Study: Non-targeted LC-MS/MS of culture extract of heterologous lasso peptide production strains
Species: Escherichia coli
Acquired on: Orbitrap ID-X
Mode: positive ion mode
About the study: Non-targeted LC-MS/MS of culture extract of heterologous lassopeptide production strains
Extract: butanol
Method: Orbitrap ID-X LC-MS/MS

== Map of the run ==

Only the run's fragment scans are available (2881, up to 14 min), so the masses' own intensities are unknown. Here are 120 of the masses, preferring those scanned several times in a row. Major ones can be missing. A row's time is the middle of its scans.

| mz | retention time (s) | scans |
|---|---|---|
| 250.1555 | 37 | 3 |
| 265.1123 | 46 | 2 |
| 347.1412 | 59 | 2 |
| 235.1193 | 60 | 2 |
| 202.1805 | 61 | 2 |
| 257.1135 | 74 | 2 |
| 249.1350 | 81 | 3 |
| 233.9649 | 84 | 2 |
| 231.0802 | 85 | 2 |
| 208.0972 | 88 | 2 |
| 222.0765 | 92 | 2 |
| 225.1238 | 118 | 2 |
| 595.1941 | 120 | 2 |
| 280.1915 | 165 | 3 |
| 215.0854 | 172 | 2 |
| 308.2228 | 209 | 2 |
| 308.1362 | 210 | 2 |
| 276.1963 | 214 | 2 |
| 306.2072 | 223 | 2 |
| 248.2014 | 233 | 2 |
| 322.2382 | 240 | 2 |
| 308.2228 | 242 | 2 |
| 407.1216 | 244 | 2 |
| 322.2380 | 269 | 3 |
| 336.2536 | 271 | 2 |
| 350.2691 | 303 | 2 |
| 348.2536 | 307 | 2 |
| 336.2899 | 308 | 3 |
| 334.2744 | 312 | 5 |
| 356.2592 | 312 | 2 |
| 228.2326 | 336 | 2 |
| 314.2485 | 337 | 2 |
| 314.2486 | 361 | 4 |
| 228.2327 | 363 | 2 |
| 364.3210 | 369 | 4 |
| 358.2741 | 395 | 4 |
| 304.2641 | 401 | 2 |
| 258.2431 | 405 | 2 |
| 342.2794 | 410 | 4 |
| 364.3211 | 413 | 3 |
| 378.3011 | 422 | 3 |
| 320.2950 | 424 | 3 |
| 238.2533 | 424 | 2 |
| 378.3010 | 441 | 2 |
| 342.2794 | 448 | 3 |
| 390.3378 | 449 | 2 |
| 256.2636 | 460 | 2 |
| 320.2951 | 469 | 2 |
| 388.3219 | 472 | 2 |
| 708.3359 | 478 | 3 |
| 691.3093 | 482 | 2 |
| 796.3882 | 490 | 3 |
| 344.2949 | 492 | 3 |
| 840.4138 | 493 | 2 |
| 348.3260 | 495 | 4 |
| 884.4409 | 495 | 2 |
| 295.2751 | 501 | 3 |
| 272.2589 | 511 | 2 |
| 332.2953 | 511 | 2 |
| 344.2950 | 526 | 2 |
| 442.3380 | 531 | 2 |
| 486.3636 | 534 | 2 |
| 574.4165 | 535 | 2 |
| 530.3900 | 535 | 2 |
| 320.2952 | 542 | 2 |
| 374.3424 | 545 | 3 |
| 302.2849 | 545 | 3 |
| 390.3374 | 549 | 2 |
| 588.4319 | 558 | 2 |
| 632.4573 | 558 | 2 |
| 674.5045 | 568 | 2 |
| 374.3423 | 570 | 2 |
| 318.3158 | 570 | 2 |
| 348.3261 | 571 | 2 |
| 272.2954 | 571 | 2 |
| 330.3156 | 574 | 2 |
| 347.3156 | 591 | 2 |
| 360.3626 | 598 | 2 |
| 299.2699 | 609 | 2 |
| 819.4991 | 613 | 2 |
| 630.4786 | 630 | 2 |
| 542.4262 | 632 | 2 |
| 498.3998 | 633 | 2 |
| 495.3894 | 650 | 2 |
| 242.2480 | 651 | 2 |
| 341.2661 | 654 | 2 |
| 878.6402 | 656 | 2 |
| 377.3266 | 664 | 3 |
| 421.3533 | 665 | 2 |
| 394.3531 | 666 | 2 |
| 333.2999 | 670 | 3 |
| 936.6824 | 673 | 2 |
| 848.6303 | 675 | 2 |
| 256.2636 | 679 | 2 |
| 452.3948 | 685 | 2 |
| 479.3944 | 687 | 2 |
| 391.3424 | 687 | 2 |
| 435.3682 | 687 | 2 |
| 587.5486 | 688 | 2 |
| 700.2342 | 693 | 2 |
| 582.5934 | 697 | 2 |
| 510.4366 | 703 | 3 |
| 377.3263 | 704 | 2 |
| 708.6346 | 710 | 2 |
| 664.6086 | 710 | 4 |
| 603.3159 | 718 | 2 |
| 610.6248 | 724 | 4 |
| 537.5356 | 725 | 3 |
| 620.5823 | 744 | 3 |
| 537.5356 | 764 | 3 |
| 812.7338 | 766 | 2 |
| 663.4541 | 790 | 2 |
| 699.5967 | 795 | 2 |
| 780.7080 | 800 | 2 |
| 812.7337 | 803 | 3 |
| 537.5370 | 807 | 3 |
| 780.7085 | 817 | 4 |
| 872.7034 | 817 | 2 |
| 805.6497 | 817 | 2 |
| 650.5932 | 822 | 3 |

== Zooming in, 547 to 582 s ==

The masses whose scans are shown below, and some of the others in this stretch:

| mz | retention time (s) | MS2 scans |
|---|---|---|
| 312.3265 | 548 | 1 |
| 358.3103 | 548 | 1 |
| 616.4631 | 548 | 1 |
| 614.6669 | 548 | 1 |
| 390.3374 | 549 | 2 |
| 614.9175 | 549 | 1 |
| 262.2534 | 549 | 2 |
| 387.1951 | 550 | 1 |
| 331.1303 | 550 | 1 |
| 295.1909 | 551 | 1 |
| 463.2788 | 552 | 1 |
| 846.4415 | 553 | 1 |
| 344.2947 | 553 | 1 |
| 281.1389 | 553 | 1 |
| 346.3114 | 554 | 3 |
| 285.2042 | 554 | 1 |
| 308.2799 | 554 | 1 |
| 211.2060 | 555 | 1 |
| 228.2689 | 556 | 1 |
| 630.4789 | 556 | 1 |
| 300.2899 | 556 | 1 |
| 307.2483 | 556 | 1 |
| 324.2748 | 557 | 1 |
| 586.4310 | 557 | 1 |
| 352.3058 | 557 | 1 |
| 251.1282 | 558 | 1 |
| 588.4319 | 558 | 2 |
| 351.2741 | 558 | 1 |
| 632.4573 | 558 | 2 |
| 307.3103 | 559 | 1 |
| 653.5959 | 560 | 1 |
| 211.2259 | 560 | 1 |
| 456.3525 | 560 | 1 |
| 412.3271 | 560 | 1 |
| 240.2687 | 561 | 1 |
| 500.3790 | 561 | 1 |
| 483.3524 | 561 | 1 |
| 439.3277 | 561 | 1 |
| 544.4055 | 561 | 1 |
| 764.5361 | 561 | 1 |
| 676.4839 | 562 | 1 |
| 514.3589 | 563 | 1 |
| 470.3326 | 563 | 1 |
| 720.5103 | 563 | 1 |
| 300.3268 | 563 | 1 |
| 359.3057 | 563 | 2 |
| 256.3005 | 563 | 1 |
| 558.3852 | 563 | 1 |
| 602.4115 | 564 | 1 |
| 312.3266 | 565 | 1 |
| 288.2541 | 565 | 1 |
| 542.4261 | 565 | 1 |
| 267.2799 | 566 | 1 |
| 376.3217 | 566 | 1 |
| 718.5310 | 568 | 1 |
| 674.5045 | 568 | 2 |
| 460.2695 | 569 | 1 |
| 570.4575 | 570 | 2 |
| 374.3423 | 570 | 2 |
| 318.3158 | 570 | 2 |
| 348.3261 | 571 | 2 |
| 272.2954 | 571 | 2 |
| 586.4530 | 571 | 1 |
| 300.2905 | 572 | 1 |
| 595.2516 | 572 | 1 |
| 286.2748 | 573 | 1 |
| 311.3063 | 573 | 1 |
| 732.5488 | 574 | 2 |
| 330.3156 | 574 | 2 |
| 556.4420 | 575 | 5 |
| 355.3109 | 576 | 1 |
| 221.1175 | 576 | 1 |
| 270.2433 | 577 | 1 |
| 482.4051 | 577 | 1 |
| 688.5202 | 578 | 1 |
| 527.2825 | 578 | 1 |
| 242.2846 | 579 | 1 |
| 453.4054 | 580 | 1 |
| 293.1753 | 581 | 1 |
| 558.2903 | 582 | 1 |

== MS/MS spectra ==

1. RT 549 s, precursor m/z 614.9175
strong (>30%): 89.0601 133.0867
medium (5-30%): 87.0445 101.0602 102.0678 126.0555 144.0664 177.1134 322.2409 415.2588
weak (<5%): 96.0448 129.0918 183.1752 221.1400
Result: Low-mass fragments fit 89.0601 C4H9O2+, 87.0445 C4H7O2+. Often a marker: 89.0601 (polyethylene glycol unit); isomers are possible. No formula scored well. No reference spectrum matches.

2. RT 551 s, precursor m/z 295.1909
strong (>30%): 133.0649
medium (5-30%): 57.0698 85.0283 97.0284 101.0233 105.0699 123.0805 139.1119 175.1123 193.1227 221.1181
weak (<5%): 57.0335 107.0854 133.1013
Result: Ion formula C17H27O4+; adduct and structure open. Confidence 0.99.
Peaks: 57.0335 C3H5O+; 57.0698 C4H9+; 85.0283 C4H5O2+; 97.0284 C5H5O2+; 101.0233 C4H5O3+; 105.0699 C8H9+; 107.0854 C8H11+; 123.0805 C8H11O+; 133.0649 C9H9O+; 133.1013 C10H13+; 139.1119 C9H15O+; 175.1123 C12H15O+; 193.1227 C12H17O2+

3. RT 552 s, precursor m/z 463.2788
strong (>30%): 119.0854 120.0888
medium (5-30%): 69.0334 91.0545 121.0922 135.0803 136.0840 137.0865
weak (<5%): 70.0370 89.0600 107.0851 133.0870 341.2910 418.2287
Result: Low-mass fragments fit 135.0803 C9H11O+, 119.0854 C9H11+, 91.0545 C7H7+, 69.0334 C4H5O+. Tentative formulas, best first: C23H40N2NaO6+ 0.24. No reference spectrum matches.

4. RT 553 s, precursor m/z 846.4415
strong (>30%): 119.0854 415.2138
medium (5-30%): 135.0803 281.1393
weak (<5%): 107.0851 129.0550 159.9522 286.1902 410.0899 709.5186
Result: Low-mass fragments fit 135.0803 C9H11O+, 119.0854 C9H11+. No formula scored well. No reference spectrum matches.

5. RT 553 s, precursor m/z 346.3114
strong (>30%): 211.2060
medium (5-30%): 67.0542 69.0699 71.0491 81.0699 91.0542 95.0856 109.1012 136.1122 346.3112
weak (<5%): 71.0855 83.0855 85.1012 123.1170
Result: Likely formula C23H40NO ([M]+, ion C23H40NO+). Confidence 0.97. Class: Benzene and substituted derivatives.
Peaks: 67.0542 C5H7+; 69.0699 C5H9+; 71.0491 C4H7O+; 81.0699 C6H9+; 91.0542 C7H7+; 95.0856 C7H11+; 109.1012 C8H13+; 136.1122 C9H14N+; 211.2060 C14H27O+; 346.3112 C23H40NO+ (precursor)
Ranked candidates for C23H40NO [M]+: CCCCCCCCCCC(=O)CCC[N+](C)(C)Cc1ccccc1 (in silico) (0.17); not listed (0.83)

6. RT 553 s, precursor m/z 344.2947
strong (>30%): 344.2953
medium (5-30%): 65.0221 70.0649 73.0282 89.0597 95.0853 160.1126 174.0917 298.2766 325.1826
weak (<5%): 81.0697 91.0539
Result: Low-mass fragments fit 95.0853 C7H11+, 91.0539 C7H7+, 89.0597 C4H9O2+, 81.0697 C6H9+, 73.0282 C3H5O2+, 70.0649 C4H8N+. Often a marker: 89.0597 (polyethylene glycol unit), 70.0649 (proline immonium); isomers are possible. No formula scored well. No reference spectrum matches.

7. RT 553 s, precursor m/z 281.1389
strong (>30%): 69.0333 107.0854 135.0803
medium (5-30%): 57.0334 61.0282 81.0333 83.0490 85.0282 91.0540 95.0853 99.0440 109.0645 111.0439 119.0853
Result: Ion formula C15H21O5+; adduct and structure open. Confidence 1.00.
Peaks: 57.0334 C3H5O+; 61.0282 C2H5O2+; 69.0333 C4H5O+; 81.0333 C5H5O+; 83.0490 C5H7O+; 85.0282 C4H5O2+; 91.0540 C7H7+; 95.0853 C7H11+; 99.0440 C5H7O2+; 107.0854 C8H11+; 109.0645 C7H9O+; 111.0439 C6H7O2+; 119.0853 C9H11+; 135.0803 C9H11O+
Ranked candidates for C15H22O6 [M+H-H2O]+: Cc1ccc(C2OC(CO)C(O)C(C(O)CO)O2)cc1C (0.27); Cc1ccc(C2OCC(O)C(C(O)C(O)CO)O2)cc1C (0.09); Cc1ccc(C2OCC(O)C(C(O)C(O)CO)O2)c(C)c1 (0.07); not listed (0.57)

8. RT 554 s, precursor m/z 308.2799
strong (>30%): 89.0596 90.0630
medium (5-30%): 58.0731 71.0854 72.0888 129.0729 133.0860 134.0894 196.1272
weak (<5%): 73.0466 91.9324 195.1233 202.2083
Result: [M+NH4]+ of C16H34O4; a weak lead is 2-[2-(2-decoxyethoxy)ethoxy]ethanol, CCCCCCCCCCOCCOCCOCCO or something close to it. Confidence 0.52. Class: Organooxygen compounds.
Peaks: 71.0854 C5H11+

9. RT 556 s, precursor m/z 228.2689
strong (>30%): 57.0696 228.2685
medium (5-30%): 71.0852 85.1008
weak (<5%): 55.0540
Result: Ion formula C15H34N+; adduct and structure open. Confidence 1.00.
Peaks: 57.0696 C4H9+; 71.0852 C5H11+; 85.1008 C6H13+; 228.2685 C15H34N+ (precursor)

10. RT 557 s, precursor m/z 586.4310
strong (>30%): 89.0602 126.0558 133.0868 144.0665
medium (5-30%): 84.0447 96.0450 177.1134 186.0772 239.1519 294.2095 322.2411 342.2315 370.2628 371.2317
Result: Low-mass fragments fit 89.0602 C4H9O2+, 84.0447 C4H6NO+. Often a marker: 89.0602 (polyethylene glycol unit); isomers are possible. No formula scored well. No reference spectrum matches.

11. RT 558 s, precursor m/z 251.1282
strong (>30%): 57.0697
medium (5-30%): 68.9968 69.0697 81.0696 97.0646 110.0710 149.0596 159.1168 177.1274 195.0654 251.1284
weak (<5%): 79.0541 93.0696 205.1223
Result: Likely formula C14H18O4 ([M+H]+, ion C14H19O4+). Confidence 0.99.
Peaks: 57.0697 C4H9+; 68.9968 C3HO2+; 69.0697 C5H9+; 79.0541 C6H7+; 81.0696 C6H9+; 93.0696 C7H9+; 97.0646 C6H9O+; 149.0596 C9H9O2+; 159.1168 C12H15+; 177.1274 C12H17O+; 195.0654 C10H11O4+; 205.1223 C13H17O2+; 251.1284 C14H19O4+ (precursor)
Ranked candidates for C14H18O4 [M+H]+: 3,6-ditert-butylfuro[3,2-b]furan-2,5-dione, CC(C)(C)C1=C2OC(=O)C(C(C)(C)C)=C2OC1=O (0.10); 1,4-ditert-butylfuro[3,4-c]furan-3,6-dione, CC(C)(C)C1=C2C(=O)OC(C(C)(C)C)=C2C(=O)O1 (0.07); C=CC1(C)COC(=O)C12OC(C(C)CC)=CC2=O (0.06); not listed (0.77)

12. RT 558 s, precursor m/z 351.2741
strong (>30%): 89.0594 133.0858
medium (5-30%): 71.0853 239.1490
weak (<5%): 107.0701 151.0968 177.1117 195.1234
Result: Likely formula C18H38O6 ([M+H]+, ion C18H39O6+). Confidence 0.99. Class: Organooxygen compounds.
Peaks: 71.0853 C5H11+; 89.0594 C4H9O2+; 133.0858 C6H13O3+; 239.1490 C10H23O6+
Ranked candidates for C18H38O6 [M+H]+: 3,6,9,12,15-Pentaoxatricosan-1-ol, CCCCCCCCOCCOCCOCCOCCOCCO (0.50); CCCCCC(CC)OCCOCCOCCOCCOCCO (0.04); not listed (0.46)

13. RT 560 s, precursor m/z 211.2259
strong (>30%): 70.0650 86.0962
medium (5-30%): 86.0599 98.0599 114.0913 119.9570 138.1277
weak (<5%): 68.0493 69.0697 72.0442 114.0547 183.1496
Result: No formula scored well. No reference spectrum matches.

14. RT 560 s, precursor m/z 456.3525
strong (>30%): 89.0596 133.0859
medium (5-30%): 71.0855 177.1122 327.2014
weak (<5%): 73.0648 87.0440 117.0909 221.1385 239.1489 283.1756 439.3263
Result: Likely formula C22H46O8 ([M+NH4]+, ion C22H50NO8+). Confidence 1.00. Class: Organooxygen compounds.
Peaks: 71.0855 C5H11+; 89.0596 C4H9O2+; 133.0859 C6H13O3+; 177.1122 C8H17O4+; 327.2014 C14H31O8+
Ranked candidates for C22H46O8 [M+NH4]+: CCCCCCCCOCCOCCOCCOCCOCCOCCOCCO (0.47); CCCCC(CC)COCCOCCOCCOCCOCCOCCOCCO (0.09); not listed (0.44)

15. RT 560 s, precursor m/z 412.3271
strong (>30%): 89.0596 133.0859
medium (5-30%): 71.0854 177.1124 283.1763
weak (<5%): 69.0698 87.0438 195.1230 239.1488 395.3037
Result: Likely formula C20H42O7 ([M+NH4]+, ion C20H46NO7+). Confidence 0.98. Class: Organooxygen compounds.
Peaks: 71.0854 C5H11+; 89.0596 C4H9O2+; 133.0859 C6H13O3+; 177.1124 C8H17O4+
Ranked candidates for C20H42O7 [M+NH4]+: CCCCCCCCOCCOCCOCCOCCOCCOCCO (0.47); CCCCC(CC)COCCOCCOCCOCCOCCOCCO (0.04); not listed (0.49)

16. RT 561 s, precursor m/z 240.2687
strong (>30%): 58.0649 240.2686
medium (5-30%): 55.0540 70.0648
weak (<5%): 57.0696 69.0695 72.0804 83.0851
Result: Ion formula C16H34N+; adduct and structure open. Confidence 1.00.
Peaks: 55.0540 C4H7+; 57.0696 C4H9+; 58.0649 C3H8N+; 70.0648 C4H8N+; 240.2686 C16H34N+ (precursor)

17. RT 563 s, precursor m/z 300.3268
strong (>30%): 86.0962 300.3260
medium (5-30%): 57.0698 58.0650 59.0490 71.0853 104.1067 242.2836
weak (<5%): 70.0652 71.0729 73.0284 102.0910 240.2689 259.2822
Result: [M]+ of C19H42NO; a weak lead is 2-hydroxypropyl-dimethyl-tetradecylazanium, CCCCCCCCCCCCCC[N+](C)(C)CC(C)O or something close to it. Confidence 0.60.
Peaks: 57.0698 C4H9+; 58.0650 C3H8N+; 59.0490 C3H7O+; 71.0853 C5H11+; 86.0962 C5H12N+; 104.1067 C5H14NO+; 242.2836 C16H36N+; 300.3260 C19H42NO+ (precursor)

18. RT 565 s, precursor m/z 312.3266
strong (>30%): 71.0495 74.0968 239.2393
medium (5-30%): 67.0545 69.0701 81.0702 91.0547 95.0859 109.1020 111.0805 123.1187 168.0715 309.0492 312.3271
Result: Ion formula C20H42NO+; adduct and structure open. Confidence 1.00.
Peaks: 67.0545 C5H7+; 69.0701 C5H9+; 71.0495 C4H7O+; 74.0968 C4H12N+; 81.0702 C6H9+; 95.0859 C7H11+; 109.1020 C8H13+; 111.0805 C7H11O+; 312.3271 C20H42NO+ (precursor)

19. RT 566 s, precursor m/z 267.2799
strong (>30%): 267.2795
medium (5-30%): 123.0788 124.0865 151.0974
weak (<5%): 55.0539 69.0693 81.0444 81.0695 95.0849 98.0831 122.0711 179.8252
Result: Ion formula probably C17H35N2+. This spectrum alone may not be enough to confirm it.

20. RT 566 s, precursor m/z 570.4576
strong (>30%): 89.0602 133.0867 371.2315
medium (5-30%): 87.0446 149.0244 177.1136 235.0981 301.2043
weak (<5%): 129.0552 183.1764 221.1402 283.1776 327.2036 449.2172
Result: Ion formula probably C29H64NO9+. This spectrum alone may not be enough to confirm it. Confidence 0.53.
Peaks: 87.0446 C4H7O2+; 89.0602 C4H9O2+; 133.0867 C6H13O3+; 177.1136 C11H15NO+•

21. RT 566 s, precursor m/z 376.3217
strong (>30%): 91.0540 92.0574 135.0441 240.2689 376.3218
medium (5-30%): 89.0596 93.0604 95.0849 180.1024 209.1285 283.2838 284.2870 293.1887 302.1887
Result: Likely formula C24H42NO2 ([M]+, ion C24H42NO2+). Confidence 0.76.
Peaks: 91.0540 C7H7+; 95.0849 C7H11+; 135.0441 C8H7O2+; 180.1024 C10H14NO2+; 240.2689 C16H34N+; 376.3218 C24H42NO2+ (precursor)
Ranked candidates: CCCCCCCCCCCCCC[N+](C)(C)Cc1ccc(C(=O)O)cc1 as [M]+ (in silico) (0.14); 4-[(hexadecylamino)methyl]benzoic acid, CCCCCCCCCCCCCCCCNCc1ccc(C(=O)O)cc1 as [M+H]+ (0.07); not listed (0.79)

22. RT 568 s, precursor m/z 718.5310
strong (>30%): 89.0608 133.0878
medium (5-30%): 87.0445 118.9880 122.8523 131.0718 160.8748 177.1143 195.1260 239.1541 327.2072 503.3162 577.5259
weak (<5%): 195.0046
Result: Ion formula probably C35H76NO13+.

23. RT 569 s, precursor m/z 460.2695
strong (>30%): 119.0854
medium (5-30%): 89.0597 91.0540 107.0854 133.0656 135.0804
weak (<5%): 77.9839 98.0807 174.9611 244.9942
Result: Low-mass fragments fit 135.0804 C9H11O+, 119.0854 C9H11+, 107.0854 C8H11+, 91.0540 C7H7+, 89.0597 C4H9O2+. No formula scored well. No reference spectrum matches.

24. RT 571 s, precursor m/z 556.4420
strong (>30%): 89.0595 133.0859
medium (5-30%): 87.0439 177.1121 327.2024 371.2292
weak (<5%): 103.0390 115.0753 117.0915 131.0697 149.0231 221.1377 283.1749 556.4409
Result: Likely Octaethylene glycol monododecyl ether, CCCCCCCCCCCCOCCOCCOCCOCCOCCOCCOCCOCCO or a close isomer (C28H58O9, [M+NH4]+). Confidence 0.73. Class: Organooxygen compounds.
Peaks: 87.0439 C4H7O2+; 89.0595 C4H9O2+; 133.0859 C6H13O3+; 177.1121 C8H17O4+; 221.1377 C10H21O5+; 556.4409 C28H62NO9+ (precursor)

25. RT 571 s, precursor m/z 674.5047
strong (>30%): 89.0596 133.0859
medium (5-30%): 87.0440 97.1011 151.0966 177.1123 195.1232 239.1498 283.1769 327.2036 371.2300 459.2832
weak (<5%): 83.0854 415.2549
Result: Ion formula probably C33H72NO12+. Confidence 0.62.
Peaks: 83.0854 C6H11+; 87.0440 C4H7O2+; 89.0596 C4H9O2+; 97.1011 C7H13+; 133.0859 C6H13O3+; 151.0966 C6H15O4+; 177.1123 C8H17O4+; 195.1232 C8H19O5+; 283.1769 C15H25NO4+•
Ranked candidates for C33H68O12 [M+NH4]+: CCCCCCCCCCCOCCOCCOCCOCCOCCOCCOCCOCCOCCOCCOCCO (0.22); not listed (0.78)

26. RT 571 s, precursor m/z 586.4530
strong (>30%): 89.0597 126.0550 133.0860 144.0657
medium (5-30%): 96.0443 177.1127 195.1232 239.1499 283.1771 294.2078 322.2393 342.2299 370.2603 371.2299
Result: Ion formula probably C29H64NO10+. A better scan would help confirm this. Confidence 0.82.
Peaks: 89.0597 C4H9O2+; 133.0860 C6H13O3+; 177.1127 C8H17O4+; 195.1232 C8H19O5+; 283.1771 C15H25NO4+•

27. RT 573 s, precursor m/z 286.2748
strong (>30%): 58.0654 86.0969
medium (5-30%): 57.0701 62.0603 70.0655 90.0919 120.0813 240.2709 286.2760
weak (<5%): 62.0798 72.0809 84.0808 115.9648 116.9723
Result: Likely formula C17H35NO2 ([M+H]+, ion C17H36NO2+). Confidence 0.85.
Peaks: 57.0701 C4H9+; 58.0654 C3H8N+; 62.0603 C2H8NO+; 70.0655 C4H8N+; 72.0809 C4H10N+; 86.0969 C5H12N+; 90.0919 C4H12NO+; 286.2760 C17H36NO2+ (precursor)

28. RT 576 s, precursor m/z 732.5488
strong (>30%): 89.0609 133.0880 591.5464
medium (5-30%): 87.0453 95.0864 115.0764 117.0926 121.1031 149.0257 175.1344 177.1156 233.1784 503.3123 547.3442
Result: Ion formula probably C36H78NO13+. A better scan would help confirm this.

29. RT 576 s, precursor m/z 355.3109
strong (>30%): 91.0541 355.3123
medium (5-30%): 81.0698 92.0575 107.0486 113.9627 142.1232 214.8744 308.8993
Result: Ion formula probably C24H39N2+. Confidence 0.63.
Peaks: 81.0698 C6H9+; 91.0541 C7H7+; 355.3123 C24H39N2+ (precursor)
Ranked candidates for C24H39N2 [M]+: 1-benzyl-3-hexyl-2-octylimidazol-1-ium, CCCCCCCCc1n(CCCCCC)cc[n+]1Cc1ccccc1 (0.12); 1-benzyl-2-nonyl-3-pentylimidazol-1-ium, CCCCCCCCCc1n(CCCCC)cc[n+]1Cc1ccccc1 (0.05); 1-benzyl-2-hexyl-3-octylimidazol-1-ium, CCCCCCCCn1cc[n+](Cc2ccccc2)c1CCCCCC (0.04); 1-benzyl-2,3-diheptylimidazol-1-ium, CCCCCCCc1n(CCCCCCC)cc[n+]1Cc1ccccc1 (0.04); 1-benzyl-3-nonyl-2-pentylimidazol-1-ium, CCCCCCCCCn1cc[n+](Cc2ccccc2)c1CCCCC (0.04); not listed (0.71)

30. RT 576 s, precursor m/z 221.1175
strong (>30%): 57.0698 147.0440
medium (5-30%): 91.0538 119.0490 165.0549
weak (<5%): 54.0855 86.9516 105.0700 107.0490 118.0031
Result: Ion formula C13H17O3+; adduct and structure open. Confidence 1.00. Class: Cinnamic acids and derivatives.
Peaks: 57.0698 C4H9+; 91.0538 C7H7+; 107.0490 C7H7O+; 119.0490 C8H7O+; 147.0440 C9H7O2+; 165.0549 C9H9O3+

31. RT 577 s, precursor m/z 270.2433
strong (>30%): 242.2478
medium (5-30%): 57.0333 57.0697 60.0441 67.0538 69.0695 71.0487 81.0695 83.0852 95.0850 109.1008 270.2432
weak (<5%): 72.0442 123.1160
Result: Likely formula C16H31NO2 ([M+H]+, ion C16H32NO2+). Confidence 0.86.
Peaks: 57.0333 C3H5O+; 57.0697 C4H9+; 60.0441 C2H6NO+; 67.0538 C5H7+; 69.0695 C5H9+; 71.0487 C4H7O+; 72.0442 C3H6NO+; 81.0695 C6H9+; 83.0852 C6H11+; 95.0850 C7H11+; 109.1008 C8H13+; 242.2478 C15H32NO+; 270.2432 C16H32NO2+ (precursor)

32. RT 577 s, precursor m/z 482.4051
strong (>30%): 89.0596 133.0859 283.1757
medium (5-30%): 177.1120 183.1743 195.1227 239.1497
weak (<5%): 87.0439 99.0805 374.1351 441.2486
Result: Likely formula C25H52O7 ([M+NH4]+, ion C25H56NO7+). Confidence 0.88. Class: Organooxygen compounds.
Peaks: 183.1743 C12H23O+; 195.1227 C8H19O5+; 283.1757 C12H27O7+
Ranked candidates for C25H52O7 [M+NH4]+: CCCCCCCCCCCCCOCCOCCOCCOCCOCCOCCO (0.27); CCCCCCCCCCCC(C)OCCOCCOCCOCCOCCOCCO (in silico) (0.08); not listed (0.65)

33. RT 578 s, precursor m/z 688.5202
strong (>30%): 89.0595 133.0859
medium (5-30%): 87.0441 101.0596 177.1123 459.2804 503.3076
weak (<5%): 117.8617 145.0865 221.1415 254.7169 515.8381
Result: Likely formula C34H70O12 ([M+NH4]+, ion C34H74NO12+). Confidence 0.88. Class: Organooxygen compounds.
Peaks: 87.0441 C4H7O2+; 89.0595 C4H9O2+; 101.0596 C5H9O2+; 133.0859 C6H13O3+; 177.1123 C8H17O4+; 459.2804 C20H43O11+
Ranked candidates for C34H70O12 [M+NH4]+: CCCCCCCCCCCCOCCOCCOCCOCCOCCOCCOCCOCCOCCOCCOCCO (0.36); CCCCCCCCCCC(C)OCCOCCOCCOCCOCCOCCOCCOCCOCCOCCOCCO (in silico) (0.04); not listed (0.60)

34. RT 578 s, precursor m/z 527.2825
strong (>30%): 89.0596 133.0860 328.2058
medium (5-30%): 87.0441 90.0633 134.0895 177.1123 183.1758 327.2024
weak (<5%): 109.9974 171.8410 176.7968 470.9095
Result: Ion formula probably C23H39N6O8+. This spectrum alone may not be enough to confirm it. Confidence 0.55.
Peaks: 87.0441 C4H7O2+; 89.0596 C4H9O2+; 109.9974 C3N3O2+; 133.0860 C6H13O3+; 327.2024 C15H27N4O4+

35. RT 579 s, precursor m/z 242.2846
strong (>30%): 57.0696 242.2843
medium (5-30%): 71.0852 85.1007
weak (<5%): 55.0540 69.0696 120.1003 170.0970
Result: Ion formula C16H36N+; adduct and structure open. Confidence 1.00.
Peaks: 55.0540 C4H7+; 57.0696 C4H9+; 71.0852 C5H11+; 85.1007 C6H13+; 242.2843 C16H36N+ (precursor)

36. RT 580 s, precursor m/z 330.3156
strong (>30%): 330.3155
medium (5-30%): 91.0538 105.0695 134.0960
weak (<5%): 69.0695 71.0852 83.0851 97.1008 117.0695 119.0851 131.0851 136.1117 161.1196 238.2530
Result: Ion formula C23H40N+; adduct and structure open. Confidence 1.00.
Peaks: 69.0695 C5H9+; 83.0851 C6H11+; 91.0538 C7H7+; 97.1008 C7H13+; 105.0695 C8H9+; 117.0695 C9H9+; 119.0851 C9H11+; 131.0851 C10H11+; 134.0960 C9H12N+; 136.1117 C9H14N+; 330.3155 C23H40N+ (precursor)

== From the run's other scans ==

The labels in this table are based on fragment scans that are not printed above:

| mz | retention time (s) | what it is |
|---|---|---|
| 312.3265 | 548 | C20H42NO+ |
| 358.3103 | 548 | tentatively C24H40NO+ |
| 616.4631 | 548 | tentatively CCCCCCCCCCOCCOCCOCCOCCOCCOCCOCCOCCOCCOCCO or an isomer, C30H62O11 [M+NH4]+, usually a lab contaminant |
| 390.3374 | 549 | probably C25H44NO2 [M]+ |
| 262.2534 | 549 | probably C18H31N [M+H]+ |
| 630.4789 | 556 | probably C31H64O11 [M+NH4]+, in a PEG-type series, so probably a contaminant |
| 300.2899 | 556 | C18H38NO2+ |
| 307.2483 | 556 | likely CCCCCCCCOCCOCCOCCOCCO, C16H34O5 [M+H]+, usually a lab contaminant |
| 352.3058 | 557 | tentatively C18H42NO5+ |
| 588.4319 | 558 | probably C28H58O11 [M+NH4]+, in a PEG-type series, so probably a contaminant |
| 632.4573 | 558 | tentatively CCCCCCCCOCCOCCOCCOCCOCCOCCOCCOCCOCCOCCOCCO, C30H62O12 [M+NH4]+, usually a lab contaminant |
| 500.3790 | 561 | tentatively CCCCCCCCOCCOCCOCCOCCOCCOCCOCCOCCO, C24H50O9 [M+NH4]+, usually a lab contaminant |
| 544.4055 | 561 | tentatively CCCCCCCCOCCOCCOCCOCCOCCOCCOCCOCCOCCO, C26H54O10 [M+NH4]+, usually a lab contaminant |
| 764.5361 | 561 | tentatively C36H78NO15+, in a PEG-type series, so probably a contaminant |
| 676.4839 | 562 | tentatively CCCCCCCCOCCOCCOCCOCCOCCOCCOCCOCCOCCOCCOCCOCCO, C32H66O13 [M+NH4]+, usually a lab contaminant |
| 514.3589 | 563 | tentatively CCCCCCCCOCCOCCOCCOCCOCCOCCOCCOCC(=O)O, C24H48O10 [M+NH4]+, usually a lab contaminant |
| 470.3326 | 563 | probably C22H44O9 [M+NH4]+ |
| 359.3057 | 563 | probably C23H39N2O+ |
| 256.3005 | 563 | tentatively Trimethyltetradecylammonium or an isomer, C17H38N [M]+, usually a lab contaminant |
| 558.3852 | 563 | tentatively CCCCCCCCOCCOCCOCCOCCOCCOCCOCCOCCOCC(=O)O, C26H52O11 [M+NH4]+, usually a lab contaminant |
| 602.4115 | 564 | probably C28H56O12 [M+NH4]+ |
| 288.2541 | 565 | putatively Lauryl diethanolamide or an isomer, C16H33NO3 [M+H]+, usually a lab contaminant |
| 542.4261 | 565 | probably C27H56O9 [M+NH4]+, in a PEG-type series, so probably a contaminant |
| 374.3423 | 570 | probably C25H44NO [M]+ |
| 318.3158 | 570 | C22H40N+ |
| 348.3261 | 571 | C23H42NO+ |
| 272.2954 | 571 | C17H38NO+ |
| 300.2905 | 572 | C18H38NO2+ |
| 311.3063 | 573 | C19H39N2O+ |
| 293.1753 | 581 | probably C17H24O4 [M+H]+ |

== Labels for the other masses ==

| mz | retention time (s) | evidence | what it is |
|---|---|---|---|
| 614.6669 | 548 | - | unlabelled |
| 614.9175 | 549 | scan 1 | unlabelled |
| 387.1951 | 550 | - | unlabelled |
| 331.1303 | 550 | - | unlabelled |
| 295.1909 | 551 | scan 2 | C17H27O4+ |
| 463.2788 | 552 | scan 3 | unlabelled |
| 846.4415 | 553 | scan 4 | unlabelled |
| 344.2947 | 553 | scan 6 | unlabelled |
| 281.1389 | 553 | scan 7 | C15H21O5+ |
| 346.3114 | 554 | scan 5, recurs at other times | probably C23H40NO [M]+ (perhaps background, or a peak's tail) |
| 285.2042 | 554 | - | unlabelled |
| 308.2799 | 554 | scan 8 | tentatively 2-[2-(2-decoxyethoxy)ethoxy]ethanol or an isomer, C16H34O4 [M+NH4]+, usually a lab contaminant |
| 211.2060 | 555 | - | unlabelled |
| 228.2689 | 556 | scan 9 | C15H34N+ |
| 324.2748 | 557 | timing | probably [M+NH4]+ of the molecule that gives 307.2483 (likely CCCCCCCCOCCOCCOCCOCCO), usually a lab contaminant |
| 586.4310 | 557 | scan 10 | unlabelled |
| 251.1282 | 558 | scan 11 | probably C14H18O4 [M+H]+ |
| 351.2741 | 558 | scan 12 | probably C18H38O6 [M+H]+ |
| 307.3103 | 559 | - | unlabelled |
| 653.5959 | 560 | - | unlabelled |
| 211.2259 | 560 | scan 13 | unlabelled |
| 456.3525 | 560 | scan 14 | probably C22H46O8 [M+NH4]+, in a PEG-type series, so probably a contaminant |
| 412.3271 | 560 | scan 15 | probably C20H42O7 [M+NH4]+, in a PEG-type series, so probably a contaminant |
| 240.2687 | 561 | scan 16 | C16H34N+ |
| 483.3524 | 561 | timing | probably [M+H]+ of the molecule that gives 500.3790 (tentatively CCCCCCCCOCCOCCOCCOCCOCCOCCOCCOCCO), usually a lab contaminant |
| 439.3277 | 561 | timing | probably [M+H]+ of the molecule that gives 456.3525 (C22H46O8), in a PEG-type series, so probably a contaminant |
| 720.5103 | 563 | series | likely an ethoxylated polymer, one of a series 44.026 Da apart in neutral mass |
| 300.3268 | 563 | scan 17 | tentatively 2-hydroxypropyl-dimethyl-tetradecylazanium or an isomer, C19H42NO [M]+, usually a lab contaminant |
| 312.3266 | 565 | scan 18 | C20H42NO+ |
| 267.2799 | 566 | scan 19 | tentatively C17H35N2+ |
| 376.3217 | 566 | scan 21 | probably C24H42NO2 [M]+ |
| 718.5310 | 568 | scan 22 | tentatively C35H76NO13+, in a PEG-type series, so probably a contaminant |
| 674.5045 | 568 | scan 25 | tentatively C33H72NO12+, in a PEG-type series, so probably a contaminant |
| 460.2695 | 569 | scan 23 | unlabelled |
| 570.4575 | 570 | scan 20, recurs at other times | tentatively C29H64NO9+ (perhaps background, or a peak's tail) |
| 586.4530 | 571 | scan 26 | tentatively C29H64NO10+, in a PEG-type series, so probably a contaminant |
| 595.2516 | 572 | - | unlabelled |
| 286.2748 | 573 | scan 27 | probably C17H35NO2 [M+H]+ |
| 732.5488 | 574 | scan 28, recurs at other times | tentatively C36H78NO13+ (perhaps background, or a peak's tail) |
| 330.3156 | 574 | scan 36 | C23H40N+ |
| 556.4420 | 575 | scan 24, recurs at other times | likely Octaethylene glycol monododecyl ether or an isomer, C28H58O9 [M+NH4]+, usually a lab contaminant (perhaps background, or a peak's tail) |
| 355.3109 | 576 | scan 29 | tentatively C24H39N2+ |
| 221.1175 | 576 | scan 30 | C13H17O3+ |
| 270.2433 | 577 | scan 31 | probably C16H31NO2 [M+H]+ |
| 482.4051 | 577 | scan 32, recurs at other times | probably C25H52O7 [M+NH4]+ (perhaps background, or a peak's tail) |
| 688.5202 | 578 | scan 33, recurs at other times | probably C34H70O12 [M+NH4]+ (perhaps background, or a peak's tail) |
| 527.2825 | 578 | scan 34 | tentatively C23H39N6O8+ |
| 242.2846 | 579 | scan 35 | C16H36N+ |
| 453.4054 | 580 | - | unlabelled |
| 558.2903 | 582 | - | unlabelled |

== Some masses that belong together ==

- At 556 s, 2 masses probably come from one molecule, likely CCCCCCCCOCCOCCOCCOCCO (C16H34O5), usually a lab contaminant: 307.2483 [M+H]+ and 324.2748 [M+NH4]+.
- At 560 s, 2 masses probably come from one molecule, C22H46O8, in a PEG-type series, so probably a contaminant: 456.3525 [M+NH4]+ and 439.3277 [M+H]+.
- At 561 s, 2 masses probably come from one molecule, tentatively CCCCCCCCOCCOCCOCCOCCOCCOCCOCCOCCO (C24H50O9), usually a lab contaminant: 500.3790 [M+NH4]+ and 483.3524 [M+H]+.